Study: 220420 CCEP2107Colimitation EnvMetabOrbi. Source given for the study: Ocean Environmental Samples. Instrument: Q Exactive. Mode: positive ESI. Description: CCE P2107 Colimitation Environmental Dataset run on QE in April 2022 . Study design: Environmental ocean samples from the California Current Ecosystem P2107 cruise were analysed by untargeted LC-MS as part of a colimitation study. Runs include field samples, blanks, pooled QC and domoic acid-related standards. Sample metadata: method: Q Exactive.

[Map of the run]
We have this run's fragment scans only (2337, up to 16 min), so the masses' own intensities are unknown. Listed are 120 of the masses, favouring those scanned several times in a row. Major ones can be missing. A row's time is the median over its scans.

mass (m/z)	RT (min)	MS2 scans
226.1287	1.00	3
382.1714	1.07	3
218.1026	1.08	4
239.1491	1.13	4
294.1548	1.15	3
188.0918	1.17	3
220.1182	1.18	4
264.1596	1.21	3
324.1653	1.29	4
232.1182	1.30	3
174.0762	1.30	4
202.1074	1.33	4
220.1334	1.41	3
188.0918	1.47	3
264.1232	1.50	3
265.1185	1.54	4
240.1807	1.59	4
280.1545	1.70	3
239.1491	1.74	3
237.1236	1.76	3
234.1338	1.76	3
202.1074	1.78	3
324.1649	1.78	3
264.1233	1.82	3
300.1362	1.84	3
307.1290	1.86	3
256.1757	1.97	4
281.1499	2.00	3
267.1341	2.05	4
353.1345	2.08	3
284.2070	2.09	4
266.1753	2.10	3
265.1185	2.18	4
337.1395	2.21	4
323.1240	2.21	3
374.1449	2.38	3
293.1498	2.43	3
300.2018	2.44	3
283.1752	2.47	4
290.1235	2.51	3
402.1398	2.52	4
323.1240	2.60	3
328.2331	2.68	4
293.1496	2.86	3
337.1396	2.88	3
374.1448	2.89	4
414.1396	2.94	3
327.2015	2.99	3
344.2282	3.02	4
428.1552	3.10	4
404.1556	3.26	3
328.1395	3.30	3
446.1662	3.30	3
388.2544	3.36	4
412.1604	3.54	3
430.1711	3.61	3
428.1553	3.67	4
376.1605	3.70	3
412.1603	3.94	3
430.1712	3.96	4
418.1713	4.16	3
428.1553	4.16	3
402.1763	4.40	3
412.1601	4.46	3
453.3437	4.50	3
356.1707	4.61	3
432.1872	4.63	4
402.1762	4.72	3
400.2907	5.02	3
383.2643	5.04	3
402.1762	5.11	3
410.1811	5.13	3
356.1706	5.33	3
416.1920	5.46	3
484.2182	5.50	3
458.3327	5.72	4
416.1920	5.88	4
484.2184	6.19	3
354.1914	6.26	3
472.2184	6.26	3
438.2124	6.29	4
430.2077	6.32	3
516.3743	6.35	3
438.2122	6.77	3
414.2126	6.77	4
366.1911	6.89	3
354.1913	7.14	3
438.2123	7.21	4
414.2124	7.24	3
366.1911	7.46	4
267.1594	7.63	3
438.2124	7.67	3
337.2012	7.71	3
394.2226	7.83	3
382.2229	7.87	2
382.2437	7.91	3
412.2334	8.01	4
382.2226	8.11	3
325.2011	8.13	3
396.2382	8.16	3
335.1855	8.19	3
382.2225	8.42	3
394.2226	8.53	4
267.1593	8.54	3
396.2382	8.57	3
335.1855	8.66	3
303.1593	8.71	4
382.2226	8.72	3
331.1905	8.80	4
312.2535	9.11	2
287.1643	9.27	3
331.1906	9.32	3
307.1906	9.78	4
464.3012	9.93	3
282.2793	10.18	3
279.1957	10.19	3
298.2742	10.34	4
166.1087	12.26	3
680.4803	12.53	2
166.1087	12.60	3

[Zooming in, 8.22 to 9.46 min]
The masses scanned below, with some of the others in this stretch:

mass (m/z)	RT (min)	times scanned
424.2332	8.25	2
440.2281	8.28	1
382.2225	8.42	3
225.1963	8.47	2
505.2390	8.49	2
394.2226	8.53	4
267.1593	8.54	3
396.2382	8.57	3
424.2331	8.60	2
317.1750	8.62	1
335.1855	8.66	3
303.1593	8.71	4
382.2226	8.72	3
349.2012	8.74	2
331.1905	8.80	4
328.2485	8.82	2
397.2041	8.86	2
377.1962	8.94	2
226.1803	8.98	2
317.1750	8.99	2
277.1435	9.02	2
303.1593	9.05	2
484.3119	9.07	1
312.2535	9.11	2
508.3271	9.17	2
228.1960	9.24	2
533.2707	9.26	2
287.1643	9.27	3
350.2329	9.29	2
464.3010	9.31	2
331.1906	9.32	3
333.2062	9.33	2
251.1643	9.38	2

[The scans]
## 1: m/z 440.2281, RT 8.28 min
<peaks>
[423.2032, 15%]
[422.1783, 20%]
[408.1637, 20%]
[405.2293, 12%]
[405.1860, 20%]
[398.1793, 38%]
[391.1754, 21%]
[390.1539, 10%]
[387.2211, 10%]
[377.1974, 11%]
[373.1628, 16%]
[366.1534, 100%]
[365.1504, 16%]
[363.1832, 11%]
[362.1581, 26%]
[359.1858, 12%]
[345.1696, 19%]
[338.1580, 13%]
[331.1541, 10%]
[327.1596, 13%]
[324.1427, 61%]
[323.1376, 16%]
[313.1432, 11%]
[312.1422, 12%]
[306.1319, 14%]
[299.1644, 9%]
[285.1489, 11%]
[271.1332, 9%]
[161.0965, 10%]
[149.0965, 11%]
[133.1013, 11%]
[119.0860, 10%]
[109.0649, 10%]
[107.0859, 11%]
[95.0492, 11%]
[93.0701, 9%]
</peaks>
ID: Ion C22H34NO8+, likely [M+NH4]+ of C22H30O8; structure open.

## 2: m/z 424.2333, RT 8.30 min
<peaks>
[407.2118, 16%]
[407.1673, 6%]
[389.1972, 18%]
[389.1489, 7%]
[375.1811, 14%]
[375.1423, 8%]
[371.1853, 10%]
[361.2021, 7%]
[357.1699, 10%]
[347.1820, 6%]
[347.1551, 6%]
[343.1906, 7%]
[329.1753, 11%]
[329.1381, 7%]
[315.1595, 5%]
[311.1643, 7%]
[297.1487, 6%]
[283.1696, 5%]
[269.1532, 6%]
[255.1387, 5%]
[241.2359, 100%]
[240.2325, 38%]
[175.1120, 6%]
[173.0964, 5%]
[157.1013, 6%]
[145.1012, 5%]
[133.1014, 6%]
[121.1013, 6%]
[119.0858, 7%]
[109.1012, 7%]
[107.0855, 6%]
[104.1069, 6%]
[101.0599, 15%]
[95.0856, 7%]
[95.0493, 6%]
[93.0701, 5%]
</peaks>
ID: The ion is C22H34NO7+.

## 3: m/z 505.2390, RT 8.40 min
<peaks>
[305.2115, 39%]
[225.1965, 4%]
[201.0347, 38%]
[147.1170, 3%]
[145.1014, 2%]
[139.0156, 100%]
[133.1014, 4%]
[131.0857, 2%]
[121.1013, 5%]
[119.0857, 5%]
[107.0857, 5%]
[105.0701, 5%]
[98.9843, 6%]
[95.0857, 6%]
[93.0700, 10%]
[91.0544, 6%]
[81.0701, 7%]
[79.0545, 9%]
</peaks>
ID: By mass alone: 121.1013 C9H13+, 105.0701 C8H9+, 95.0857 C7H11+, 93.0700 C7H9+, 91.0544 C7H7+, 81.0701 C6H9+, 79.0545 C6H7+.

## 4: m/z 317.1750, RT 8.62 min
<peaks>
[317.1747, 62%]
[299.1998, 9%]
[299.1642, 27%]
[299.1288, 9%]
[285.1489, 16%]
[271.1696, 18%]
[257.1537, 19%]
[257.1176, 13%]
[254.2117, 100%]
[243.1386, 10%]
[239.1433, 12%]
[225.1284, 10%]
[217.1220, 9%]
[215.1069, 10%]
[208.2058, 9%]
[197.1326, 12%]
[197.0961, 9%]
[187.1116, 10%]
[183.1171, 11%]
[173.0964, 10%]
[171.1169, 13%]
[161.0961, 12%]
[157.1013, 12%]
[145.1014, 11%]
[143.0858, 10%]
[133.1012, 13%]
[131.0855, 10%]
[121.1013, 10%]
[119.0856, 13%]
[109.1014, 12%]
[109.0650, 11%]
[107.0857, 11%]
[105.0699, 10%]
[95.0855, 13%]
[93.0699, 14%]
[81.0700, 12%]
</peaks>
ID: The ion is C19H25O4+.
Fragment ions:
- 317.1747 C19H25O4+ (precursor)
- 299.1642 C19H23O3+ (H2O lost)
- 285.1489 C18H21O3+ (CH4O lost)
- 271.1696 C18H23O2+ (CH2O2 lost)
- 257.1537 C17H21O2+ (C2H4O2 lost)
- 257.1176 C16H17O3+ (C3H8O lost)
- 243.1386 C16H19O2+ (C3H6O2 lost)
- 239.1433 C17H19O+ (C2H6O3 lost)
- 225.1284 C16H17O+ (C3H8O3 lost)
- 217.1220 C14H17O2+ (C5H8O2 lost)
- 215.1069 C14H15O2+ (C5H10O2 lost)
- 197.1326 C15H17+ (C4H8O4 lost)
- 197.0961 C14H13O+ (C5H12O3 lost)
- 187.1116 C13H15O+ (C6H10O3 lost)
- 183.1171 C14H15+ (C5H10O4 lost)
- 173.0964 C12H13O+ (C7H12O3 lost)
- 171.1169 C13H15+ (C6H10O4 lost)
- 161.0961 C11H13O+ (C8H12O3 lost)
- 157.1013 C12H13+ (C7H12O4 lost)
- 145.1014 C11H13+ (C8H12O4 lost)
- 143.0858 C11H11+ (C8H14O4 lost)
- 133.1012 C10H13+ (C9H12O4 lost)
- 131.0855 C10H11+ (C9H14O4 lost)
- 121.1013 C9H13+ (C10H12O4 lost)
- 119.0856 C9H11+ (C10H14O4 lost)
- 109.1014 C8H13+
- 109.0650 C7H9O+
- 107.0857 C8H11+
- 105.0699 C8H9+
- 95.0855 C7H11+
- 93.0699 C7H9+
- 81.0700 C6H9+

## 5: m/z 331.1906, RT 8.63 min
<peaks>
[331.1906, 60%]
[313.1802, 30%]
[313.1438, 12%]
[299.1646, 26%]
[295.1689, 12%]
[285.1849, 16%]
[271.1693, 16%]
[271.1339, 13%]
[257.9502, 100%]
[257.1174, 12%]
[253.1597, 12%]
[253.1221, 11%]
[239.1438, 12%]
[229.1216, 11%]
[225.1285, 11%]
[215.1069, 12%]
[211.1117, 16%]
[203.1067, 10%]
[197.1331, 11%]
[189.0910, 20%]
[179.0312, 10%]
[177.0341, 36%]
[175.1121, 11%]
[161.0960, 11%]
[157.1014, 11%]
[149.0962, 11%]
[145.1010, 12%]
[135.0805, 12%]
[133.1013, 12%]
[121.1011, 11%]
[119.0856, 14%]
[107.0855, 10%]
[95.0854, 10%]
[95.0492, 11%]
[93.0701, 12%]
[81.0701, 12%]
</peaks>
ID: The ion is C20H27O4+.
Fragment ions:
- 331.1906 C20H27O4+ (precursor)
- 313.1802 C20H25O3+ (H2O lost)
- 299.1646 C19H23O3+ (CH4O lost)
- 295.1689 C20H23O2+ (2 H2O lost)
- 285.1849 C19H25O2+ (CH2O2 lost)
- 271.1693 C18H23O2+ (C2H4O2 lost)
- 271.1339 C17H19O3+ (C3H8O lost)
- 257.1174 C16H17O3+ (C4H10O lost)
- 253.1597 C18H21O+ (C2H6O3 lost)
- 253.1221 C17H17O2+
- 239.1438 C17H19O+ (C3H8O3 lost)
- 229.1216 C15H17O2+ (C5H10O2 lost)
- 225.1285 C16H17O+ (C4H10O3 lost)
- 215.1069 C14H15O2+ (C6H12O2 lost)
- 211.1117 C15H15O+ (C5H12O3 lost)
- 203.1067 C13H15O2+ (C7H12O2 lost)
- 197.1331 C15H17+ (C5H10O4 lost)
- 189.0910 C12H13O2+ (C8H14O2 lost)
- 175.1121 C12H15O+ (C8H12O3 lost)
- 161.0960 C11H13O+ (C9H14O3 lost)
- 157.1014 C12H13+ (C8H14O4 lost)
- 149.0962 C10H13O+ (C10H14O3 lost)
- 145.1010 C11H13+ (C9H14O4 lost)
- 135.0805 C9H11O+ (C11H16O3 lost)
- 133.1013 C10H13+ (C10H14O4 lost)
- 121.1011 C9H13+
- 119.0856 C9H11+
- 107.0855 C8H11+
- 95.0854 C7H11+
- 95.0492 C6H7O+
- 93.0701 C7H9+
- 81.0701 C6H9+

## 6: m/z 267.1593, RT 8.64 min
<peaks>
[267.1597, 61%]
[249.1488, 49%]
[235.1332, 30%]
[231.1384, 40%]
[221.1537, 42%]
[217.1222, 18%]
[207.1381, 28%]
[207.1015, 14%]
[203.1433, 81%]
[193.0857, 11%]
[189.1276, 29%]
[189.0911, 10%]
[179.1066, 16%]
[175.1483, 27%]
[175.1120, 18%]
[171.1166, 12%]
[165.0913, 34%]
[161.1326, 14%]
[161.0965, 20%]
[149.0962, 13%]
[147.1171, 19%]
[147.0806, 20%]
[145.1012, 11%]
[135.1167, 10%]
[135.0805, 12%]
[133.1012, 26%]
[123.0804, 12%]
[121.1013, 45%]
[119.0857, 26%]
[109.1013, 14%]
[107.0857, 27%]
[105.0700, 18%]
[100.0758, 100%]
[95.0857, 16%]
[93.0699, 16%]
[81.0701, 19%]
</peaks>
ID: The ion is C15H23O4+.
Fragment ions:
- 267.1597 C15H23O4+ (precursor)
- 249.1488 C15H21O3+ (H2O lost)
- 235.1332 C14H19O3+ (CH4O lost)
- 231.1384 C15H19O2+ (2 H2O lost)
- 221.1537 C14H21O2+ (CH2O2 lost)
- 217.1222 C14H17O2+
- 207.1381 C13H19O2+ (C2H4O2 lost)
- 207.1015 C12H15O3+ (C3H8O lost)
- 203.1433 C14H19O+ (CH2O2 + H2O lost)
- 193.0857 C11H13O3+ (C4H10O lost)
- 189.1276 C13H17O+ (C2H6O3 lost)
- 189.0911 C12H13O2+
- 179.1066 C11H15O2+ (C4H8O2 lost)
- 175.1483 C13H19+ (C2H4O4 lost)
- 175.1120 C12H15O+ (C3H8O3 lost)
- 171.1166 C13H15+
- 165.0913 C10H13O2+ (C5H10O2 lost)
- 161.1326 C12H17+ (C3H6O4 lost)
- 161.0965 C11H13O+ (C4H10O3 lost)
- 149.0962 C10H13O+ (C5H10O3 lost)
- 147.1171 C11H15+ (C4H8O4 lost)
- 147.0806 C10H11O+ (C5H12O3 lost)
- 145.1012 C11H13+ (C4H10O4 lost)
- 135.1167 C10H15+ (C5H8O4 lost)
- 135.0805 C9H11O+ (C6H12O3 lost)
- 133.1012 C10H13+ (C5H10O4 lost)
- 123.0804 C8H11O+ (C7H12O3 lost)
- 121.1013 C9H13+ (C6H10O4 lost)
- 119.0857 C9H11+ (C6H12O4 lost)
- 109.1013 C8H13+ (C7H10O4 lost)
- 107.0857 C8H11+ (C7H12O4 lost)
- 105.0700 C8H9+ (C7H14O4 lost)
- 95.0857 C7H11+ (C8H12O4 lost)
- 93.0699 C7H9+ (C8H14O4 lost)
- 81.0701 C6H9+ (C9H14O4 lost)

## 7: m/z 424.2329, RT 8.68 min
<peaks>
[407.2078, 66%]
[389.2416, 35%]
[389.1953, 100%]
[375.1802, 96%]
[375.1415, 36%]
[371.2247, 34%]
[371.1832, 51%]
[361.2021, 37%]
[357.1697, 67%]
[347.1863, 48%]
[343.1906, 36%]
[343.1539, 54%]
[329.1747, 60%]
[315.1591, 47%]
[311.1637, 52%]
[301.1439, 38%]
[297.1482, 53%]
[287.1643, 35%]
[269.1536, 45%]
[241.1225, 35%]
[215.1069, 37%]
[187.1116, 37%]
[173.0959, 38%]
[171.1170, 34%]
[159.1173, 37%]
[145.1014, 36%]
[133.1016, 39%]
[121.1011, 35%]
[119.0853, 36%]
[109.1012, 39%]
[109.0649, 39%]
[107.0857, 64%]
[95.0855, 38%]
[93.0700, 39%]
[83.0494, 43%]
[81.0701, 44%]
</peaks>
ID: Ion C22H34NO7+, likely [M+NH4]+ of C22H30O7; structure open. A better scan would help confirm this.
Fragment ions:
- 407.2078 C22H31O7+ (NH3 lost)
- 389.1953 C22H29O6+ (H2O + NH3 lost)
- 375.1802 C21H27O6+
- 361.2021 C21H29O5+ (CH5NO2 lost)
- 357.1697 C21H25O5+
- 347.1863 C20H27O5+ (C2H7NO2 lost)
- 343.1906 C21H27O4+
- 343.1539 C20H23O5+
- 329.1747 C20H25O4+
- 315.1591 C19H23O4+
- 311.1637 C20H23O3+
- 297.1482 C19H21O3+
- 287.1643 C18H23O3+ (C4H11NO4 lost)
- 215.1069 C14H15O2+
- 187.1116 C13H15O+
- 173.0959 C12H13O+
- 171.1170 C13H15+
- 159.1173 C12H15+
- 145.1014 C11H13+
- 133.1016 C10H13+
- 121.1011 C9H13+
- 119.0853 C9H11+
- 109.1012 C8H13+
- 109.0649 C7H9O+
- 107.0857 C8H11+
- 95.0855 C7H11+
- 93.0700 C7H9+
- 83.0494 C5H7O+
- 81.0701 C6H9+

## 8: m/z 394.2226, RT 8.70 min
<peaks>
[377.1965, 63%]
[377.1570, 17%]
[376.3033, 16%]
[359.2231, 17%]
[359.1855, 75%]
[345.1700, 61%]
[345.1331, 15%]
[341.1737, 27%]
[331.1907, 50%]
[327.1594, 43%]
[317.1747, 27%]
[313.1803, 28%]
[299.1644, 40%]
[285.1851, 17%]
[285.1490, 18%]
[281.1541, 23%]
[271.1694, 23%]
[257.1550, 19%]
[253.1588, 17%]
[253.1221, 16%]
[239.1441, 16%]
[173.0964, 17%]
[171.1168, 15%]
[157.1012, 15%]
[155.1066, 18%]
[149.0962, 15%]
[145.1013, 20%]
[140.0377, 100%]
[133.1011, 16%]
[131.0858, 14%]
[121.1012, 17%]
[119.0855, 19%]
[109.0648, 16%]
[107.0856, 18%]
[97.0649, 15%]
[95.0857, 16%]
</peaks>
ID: Ion C21H32NO6+, likely [M+NH4]+ of C21H28O6; structure open.
Fragment ions:
- 377.1965 C21H29O6+ (NH3 lost)
- 359.1855 C21H27O5+ (H2O + NH3 lost)
- 345.1700 C20H25O5+
- 331.1907 C20H27O4+ (CH5NO2 lost)
- 327.1594 C20H23O4+
- 317.1747 C19H25O4+ (C2H7NO2 lost)
- 313.1803 C20H25O3+
- 299.1644 C19H23O3+
- 285.1851 C19H25O2+ (C2H7NO4 lost)
- 285.1490 C18H21O3+
- 281.1541 C19H21O2+
- 271.1694 C18H23O2+ (C3H9NO4 lost)
- 253.1588 C18H21O+
- 173.0964 C12H13O+
- 171.1168 C13H15+
- 157.1012 C12H13+
- 155.1066 C9H15O2+
- 149.0962 C10H13O+
- 145.1013 C11H13+
- 133.1011 C10H13+
- 131.0858 C10H11+
- 121.1012 C9H13+
- 119.0855 C9H11+
- 109.0648 C7H9O+
- 107.0856 C8H11+
- 97.0649 C6H9O+
- 95.0857 C7H11+

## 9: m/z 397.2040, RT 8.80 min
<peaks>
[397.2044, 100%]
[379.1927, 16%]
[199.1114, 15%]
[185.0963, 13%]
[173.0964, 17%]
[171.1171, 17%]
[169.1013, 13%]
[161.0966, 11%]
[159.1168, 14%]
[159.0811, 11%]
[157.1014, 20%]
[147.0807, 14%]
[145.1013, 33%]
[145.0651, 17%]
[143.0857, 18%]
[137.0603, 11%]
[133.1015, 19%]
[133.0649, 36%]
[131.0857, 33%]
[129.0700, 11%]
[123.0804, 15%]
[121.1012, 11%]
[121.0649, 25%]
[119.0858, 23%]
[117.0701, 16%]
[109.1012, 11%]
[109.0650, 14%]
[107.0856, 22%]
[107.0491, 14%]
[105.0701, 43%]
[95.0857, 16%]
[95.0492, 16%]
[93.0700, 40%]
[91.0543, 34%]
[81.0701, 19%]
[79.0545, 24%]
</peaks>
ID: Candidate ion formulas, none certain: C24H30ClN2O+, score 0.58; C21H33O5S+, score 0.24; C23H30N2O2P+, score 0.15. Top candidate: [M+H]+ of C24H29ClN2O. If C24H30ClN2O+: assigned product ions: 199.1114 C14H15O+, 185.0963 C13H13O+, 173.0964 C12H13O+, 171.1171 C13H15+, 169.1013 C13H13+, 161.0966 C11H13O+, 159.1168 C12H15+, 159.0811 C11H11O+, 157.1014 C12H13+, 147.0807 C10H11O+, 145.1013 C11H13+, 145.0651 C10H9O+, 143.0857 C11H11+, 133.1015 C10H13+, 133.0649 C9H9O+, 131.0857 C10H11+, 129.0700 C10H9+, 123.0804 C8H11O+, 121.1012 C9H13+, 121.0649 C8H9O+, 119.0858 C9H11+, 117.0701 C9H9+, 109.1012 C8H13+, 109.0650 C7H9O+, 107.0856 C8H11+, 107.0491 C7H7O+, 105.0701 C8H9+, 95.0857 C7H11+, 95.0492 C6H7O+, 93.0700 C7H9+, 91.0543 C7H7+, 81.0701 C6H9+, 79.0545 C6H7+. Precursor loses H2O to 379.1927.

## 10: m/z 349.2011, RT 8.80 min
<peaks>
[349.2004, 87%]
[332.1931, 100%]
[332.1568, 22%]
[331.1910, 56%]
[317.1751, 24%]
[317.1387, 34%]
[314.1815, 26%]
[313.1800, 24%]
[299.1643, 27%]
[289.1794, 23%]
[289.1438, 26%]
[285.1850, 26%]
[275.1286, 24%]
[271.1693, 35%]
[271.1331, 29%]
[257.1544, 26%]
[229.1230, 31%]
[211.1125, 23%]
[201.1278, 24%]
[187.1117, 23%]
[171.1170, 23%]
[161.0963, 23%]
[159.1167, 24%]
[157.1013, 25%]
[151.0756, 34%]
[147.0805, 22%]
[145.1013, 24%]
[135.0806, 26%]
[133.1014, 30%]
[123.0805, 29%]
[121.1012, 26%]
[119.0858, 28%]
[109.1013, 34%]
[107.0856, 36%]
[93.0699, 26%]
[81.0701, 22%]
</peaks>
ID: Ion C20H29O5+, likely [M+H]+ of C20H28O5; structure open.
Fragment ions:
- 349.2004 C20H29O5+ (precursor)
- 331.1910 C20H27O4+ (H2O lost)
- 317.1751 C19H25O4+ (CH4O lost)
- 313.1800 C20H25O3+ (2 H2O lost)
- 299.1643 C19H23O3+
- 289.1794 C18H25O3+ (C2H4O2 lost)
- 289.1438 C17H21O4+ (C3H8O lost)
- 285.1850 C19H25O2+ (CH2O2 + H2O lost)
- 275.1286 C16H19O4+ (C4H10O lost)
- 271.1693 C18H23O2+ (C2H6O3 lost)
- 271.1331 C17H19O3+
- 257.1544 C17H21O2+ (C3H8O3 lost)
- 229.1230 C15H17O2+ (C5H12O3 lost)
- 201.1278 C14H17O+ (C6H12O4 lost)
- 187.1117 C13H15O+ (C7H14O4 lost)
- 171.1170 C13H15+ (C7H14O5 lost)
- 161.0963 C11H13O+ (C9H16O4 lost)
- 159.1167 C12H15+ (C8H14O5 lost)
- 157.1013 C12H13+ (C8H16O5 lost)
- 151.0756 C9H11O2+ (C11H18O3 lost)
- 147.0805 C10H11O+
- 145.1013 C11H13+
- 135.0806 C9H11O+
- 133.1014 C10H13+
- 123.0805 C8H11O+
- 121.1012 C9H13+
- 119.0858 C9H11+
- 109.1013 C8H13+
- 107.0856 C8H11+
- 93.0699 C7H9+
- 81.0701 C6H9+

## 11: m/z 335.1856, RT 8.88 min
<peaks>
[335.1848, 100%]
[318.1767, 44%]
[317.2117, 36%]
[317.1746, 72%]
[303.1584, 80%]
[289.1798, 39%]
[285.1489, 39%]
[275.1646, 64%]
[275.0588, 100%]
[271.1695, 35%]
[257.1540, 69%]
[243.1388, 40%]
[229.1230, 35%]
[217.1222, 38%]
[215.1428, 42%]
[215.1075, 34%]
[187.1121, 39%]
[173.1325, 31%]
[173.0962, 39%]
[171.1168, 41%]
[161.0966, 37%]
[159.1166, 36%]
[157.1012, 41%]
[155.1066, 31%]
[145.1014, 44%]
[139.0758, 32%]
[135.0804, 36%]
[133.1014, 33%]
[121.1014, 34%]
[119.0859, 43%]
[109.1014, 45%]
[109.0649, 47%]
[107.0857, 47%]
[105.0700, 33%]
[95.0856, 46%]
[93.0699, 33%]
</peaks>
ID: The ion is C19H27O5+.
Fragment ions:
- 335.1848 C19H27O5+ (precursor)
- 317.1746 C19H25O4+ (H2O lost)
- 303.1584 C18H23O4+ (CH4O lost)
- 289.1798 C18H25O3+ (CH2O2 lost)
- 285.1489 C18H21O3+
- 275.1646 C17H23O3+ (C2H4O2 lost)
- 271.1695 C18H23O2+ (CH2O2 + H2O lost)
- 257.1540 C17H21O2+ (C2H6O3 lost)
- 243.1388 C16H19O2+ (C3H8O3 lost)
- 229.1230 C15H17O2+ (C4H10O3 lost)
- 217.1222 C14H17O2+ (C5H10O3 lost)
- 215.1428 C15H19O+ (C4H8O4 lost)
- 215.1075 C14H15O2+ (C5H12O3 lost)
- 187.1121 C13H15O+ (C6H12O4 lost)
- 173.1325 C13H17+ (C6H10O5 lost)
- 173.0962 C12H13O+ (C7H14O4 lost)
- 171.1168 C13H15+ (C6H12O5 lost)
- 161.0966 C11H13O+ (C8H14O4 lost)
- 159.1166 C12H15+ (C7H12O5 lost)
- 157.1012 C12H13+ (C7H14O5 lost)
- 155.1066 C9H15O2+ (C10H12O3 lost)
- 145.1014 C11H13+ (C8H14O5 lost)
- 139.0758 C8H11O2+ (C11H16O3 lost)
- 135.0804 C9H11O+
- 133.1014 C10H13+
- 121.1014 C9H13+
- 119.0859 C9H11+
- 109.1014 C8H13+
- 109.0649 C7H9O+
- 107.0857 C8H11+
- 105.0700 C8H9+
- 95.0856 C7H11+
- 93.0699 C7H9+

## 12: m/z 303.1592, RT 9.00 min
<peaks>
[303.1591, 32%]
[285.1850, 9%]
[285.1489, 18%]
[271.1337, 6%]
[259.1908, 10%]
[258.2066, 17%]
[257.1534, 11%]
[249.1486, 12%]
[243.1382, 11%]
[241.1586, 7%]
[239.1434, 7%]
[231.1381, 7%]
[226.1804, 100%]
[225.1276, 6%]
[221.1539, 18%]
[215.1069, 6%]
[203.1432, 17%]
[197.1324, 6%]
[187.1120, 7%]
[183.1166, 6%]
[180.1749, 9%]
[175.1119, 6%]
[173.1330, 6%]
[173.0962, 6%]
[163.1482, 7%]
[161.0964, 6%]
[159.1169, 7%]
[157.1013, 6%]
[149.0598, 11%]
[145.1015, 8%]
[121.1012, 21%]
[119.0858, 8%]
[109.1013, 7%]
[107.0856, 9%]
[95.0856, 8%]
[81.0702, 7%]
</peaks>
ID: The ion is C18H23O4+. A better scan would help confirm this.
Fragment ions:
- 303.1591 C18H23O4+ (precursor)
- 285.1489 C18H21O3+ (H2O lost)
- 271.1337 C17H19O3+ (CH4O lost)
- 257.1534 C17H21O2+ (CH2O2 lost)
- 249.1486 C15H21O3+ (C3H2O lost)
- 243.1382 C16H19O2+ (C2H4O2 lost)
- 241.1586 C17H21O+ (CH2O3 lost)
- 239.1434 C17H19O+ (CH2O2 + H2O lost)
- 231.1381 C15H19O2+ (C3H4O2 lost)
- 225.1276 C16H17O+ (C2H6O3 lost)
- 221.1539 C14H21O2+ (C4H2O2 lost)
- 215.1069 C14H15O2+ (C4H8O2 lost)
- 203.1432 C14H19O+ (C4H4O3 lost)
- 197.1324 C15H17+ (C3H6O4 lost)
- 187.1120 C13H15O+ (C5H8O3 lost)
- 183.1166 C14H15+ (C4H8O4 lost)
- 175.1119 C12H15O+ (C6H8O3 lost)
- 173.1330 C13H17+ (C5H6O4 lost)
- 173.0962 C12H13O+ (C6H10O3 lost)
- 163.1482 C12H19+ (C6H4O4 lost)
- 161.0964 C11H13O+ (C7H10O3 lost)
- 159.1169 C12H15+ (C6H8O4 lost)
- 157.1013 C12H13+ (C6H10O4 lost)
- 149.0598 C9H9O2+ (C9H14O2 lost)
- 145.1015 C11H13+ (C7H10O4 lost)
- 121.1012 C9H13+ (C9H10O4 lost)
- 119.0858 C9H11+ (C9H12O4 lost)
- 109.1013 C8H13+ (C10H10O4 lost)
- 107.0856 C8H11+ (C10H12O4 lost)
- 95.0856 C7H11+
- 81.0702 C6H9+

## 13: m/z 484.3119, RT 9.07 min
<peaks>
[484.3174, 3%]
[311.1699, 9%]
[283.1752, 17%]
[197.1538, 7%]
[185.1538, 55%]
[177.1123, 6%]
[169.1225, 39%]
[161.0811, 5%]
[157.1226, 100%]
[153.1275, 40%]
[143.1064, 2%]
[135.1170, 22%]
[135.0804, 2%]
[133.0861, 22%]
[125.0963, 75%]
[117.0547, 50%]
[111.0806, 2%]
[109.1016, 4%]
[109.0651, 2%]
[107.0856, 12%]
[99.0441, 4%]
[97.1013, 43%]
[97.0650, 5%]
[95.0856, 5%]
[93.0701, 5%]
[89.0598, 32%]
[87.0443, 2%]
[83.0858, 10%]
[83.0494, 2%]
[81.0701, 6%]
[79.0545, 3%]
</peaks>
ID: Ion C22H46NO10+, likely [M+NH4]+ of C22H42O10; structure open.
Fragment ions:
- 484.3174 C22H46NO10+ (precursor)
- 311.1699 C13H27O8+ (C9H19NO2 lost)
- 283.1752 C12H27O7+
- 197.1538 C12H21O2+
- 185.1538 C11H21O2+
- 177.1123 C8H17O4+
- 169.1225 C10H17O2+
- 161.0811 C7H13O4+
- 157.1226 C9H17O2+
- 153.1275 C10H17O+
- 135.1170 C10H15+
- 133.0861 C6H13O3+
- 125.0963 C8H13O+
- 117.0547 C5H9O3+
- 107.0856 C8H11+
- 99.0441 C5H7O2+
- 97.1013 C7H13+
- 97.0650 C6H9O+
- 95.0856 C7H11+
- 93.0701 C7H9+
- 89.0598 C4H9O2+
- 83.0858 C6H11+
- 81.0701 C6H9+

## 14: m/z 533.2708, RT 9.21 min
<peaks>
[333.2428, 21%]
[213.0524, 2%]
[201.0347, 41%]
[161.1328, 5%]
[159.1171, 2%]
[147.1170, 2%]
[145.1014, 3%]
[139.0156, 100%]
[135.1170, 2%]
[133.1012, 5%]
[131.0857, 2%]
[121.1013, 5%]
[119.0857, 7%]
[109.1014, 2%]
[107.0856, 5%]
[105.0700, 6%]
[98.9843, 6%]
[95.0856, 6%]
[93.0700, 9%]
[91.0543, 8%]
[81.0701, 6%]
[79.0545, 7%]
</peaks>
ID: By mass alone: 119.0857 C9H11+, 105.0700 C8H9+, 95.0856 C7H11+, 93.0700 C7H9+, 91.0543 C7H7+, 81.0701 C6H9+, 79.0545 C6H7+.

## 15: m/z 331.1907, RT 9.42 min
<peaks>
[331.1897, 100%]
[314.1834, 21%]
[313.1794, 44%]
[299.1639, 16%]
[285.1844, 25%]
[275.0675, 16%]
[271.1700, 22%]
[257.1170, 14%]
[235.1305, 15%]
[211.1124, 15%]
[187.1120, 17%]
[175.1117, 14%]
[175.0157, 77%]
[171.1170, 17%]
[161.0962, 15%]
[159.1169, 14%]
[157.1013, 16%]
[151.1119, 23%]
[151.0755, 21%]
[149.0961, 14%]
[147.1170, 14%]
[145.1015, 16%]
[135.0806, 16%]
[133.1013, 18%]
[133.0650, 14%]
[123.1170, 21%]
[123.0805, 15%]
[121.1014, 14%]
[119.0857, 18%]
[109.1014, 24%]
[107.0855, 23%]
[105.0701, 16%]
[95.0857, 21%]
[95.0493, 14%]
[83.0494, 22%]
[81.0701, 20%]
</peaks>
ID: The ion is C20H27O4+.
Fragment ions:
- 331.1897 C20H27O4+ (precursor)
- 313.1794 C20H25O3+ (H2O lost)
- 299.1639 C19H23O3+ (CH4O lost)
- 285.1844 C19H25O2+ (CH2O2 lost)
- 271.1700 C18H23O2+ (C2H4O2 lost)
- 257.1170 C16H17O3+ (C4H10O lost)
- 211.1124 C15H15O+ (C5H12O3 lost)
- 187.1120 C13H15O+ (C7H12O3 lost)
- 175.1117 C12H15O+ (C8H12O3 lost)
- 171.1170 C13H15+ (C7H12O4 lost)
- 161.0962 C11H13O+ (C9H14O3 lost)
- 159.1169 C12H15+ (C8H12O4 lost)
- 157.1013 C12H13+ (C8H14O4 lost)
- 151.1119 C10H15O+ (C10H12O3 lost)
- 151.0755 C9H11O2+ (C11H16O2 lost)
- 149.0961 C10H13O+ (C10H14O3 lost)
- 147.1170 C11H15+ (C9H12O4 lost)
- 145.1015 C11H13+ (C9H14O4 lost)
- 135.0806 C9H11O+ (C11H16O3 lost)
- 133.1013 C10H13+ (C10H14O4 lost)
- 133.0650 C9H9O+ (C11H18O3 lost)
- 123.1170 C9H15+
- 123.0805 C8H11O+
- 121.1014 C9H13+
- 119.0857 C9H11+
- 109.1014 C8H13+
- 107.0855 C8H11+
- 105.0701 C8H9+
- 95.0857 C7H11+
- 95.0493 C6H7O+
- 83.0494 C5H7O+
- 81.0701 C6H9+

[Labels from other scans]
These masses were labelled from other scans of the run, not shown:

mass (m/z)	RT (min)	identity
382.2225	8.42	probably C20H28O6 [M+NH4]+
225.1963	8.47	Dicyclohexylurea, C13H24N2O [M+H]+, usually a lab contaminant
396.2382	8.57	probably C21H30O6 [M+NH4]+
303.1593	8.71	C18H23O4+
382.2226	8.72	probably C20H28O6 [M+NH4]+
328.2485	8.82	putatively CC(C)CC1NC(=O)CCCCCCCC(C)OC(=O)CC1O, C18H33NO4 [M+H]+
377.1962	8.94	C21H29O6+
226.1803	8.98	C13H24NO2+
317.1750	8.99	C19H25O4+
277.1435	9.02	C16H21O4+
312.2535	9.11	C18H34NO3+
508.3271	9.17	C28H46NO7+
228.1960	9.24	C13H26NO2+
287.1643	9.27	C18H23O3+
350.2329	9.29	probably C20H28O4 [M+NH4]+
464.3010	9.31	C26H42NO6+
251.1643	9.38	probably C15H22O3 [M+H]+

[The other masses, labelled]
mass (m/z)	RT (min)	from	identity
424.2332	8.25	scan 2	probably C22H34NO7+
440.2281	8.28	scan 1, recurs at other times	probably C22H30O8 [M+NH4]+ (perhaps background, or a peak's tail)
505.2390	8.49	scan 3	not assigned
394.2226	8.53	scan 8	probably C21H28O6 [M+NH4]+
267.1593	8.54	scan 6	C15H23O4+
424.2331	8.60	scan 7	probably C22H30O7 [M+NH4]+
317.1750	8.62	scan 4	C19H25O4+
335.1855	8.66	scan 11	C19H27O5+
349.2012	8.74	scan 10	probably C20H28O5 [M+H]+
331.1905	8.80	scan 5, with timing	probably [M+H-H2O]+ of the molecule that gives 349.2012 (C20H28O5)
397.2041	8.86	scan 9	not assigned
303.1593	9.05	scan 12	probably C18H23O4+
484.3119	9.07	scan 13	probably C22H42O10 [M+NH4]+, in a PEG-type series, so probably a contaminant
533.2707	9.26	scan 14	not assigned
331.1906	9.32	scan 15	C20H27O4+
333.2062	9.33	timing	probably [M+H]+ of the molecule that gives 350.2329 (C20H28O4)

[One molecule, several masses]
- At 8.74 min, 2 masses probably come from one molecule, C20H28O5: 349.2012 [M+H]+ and 331.1905 [M+H-H2O]+.
- At 9.29 min, 2 masses probably come from one molecule, C20H28O4: 350.2329 [M+NH4]+ and 333.2062 [M+H]+.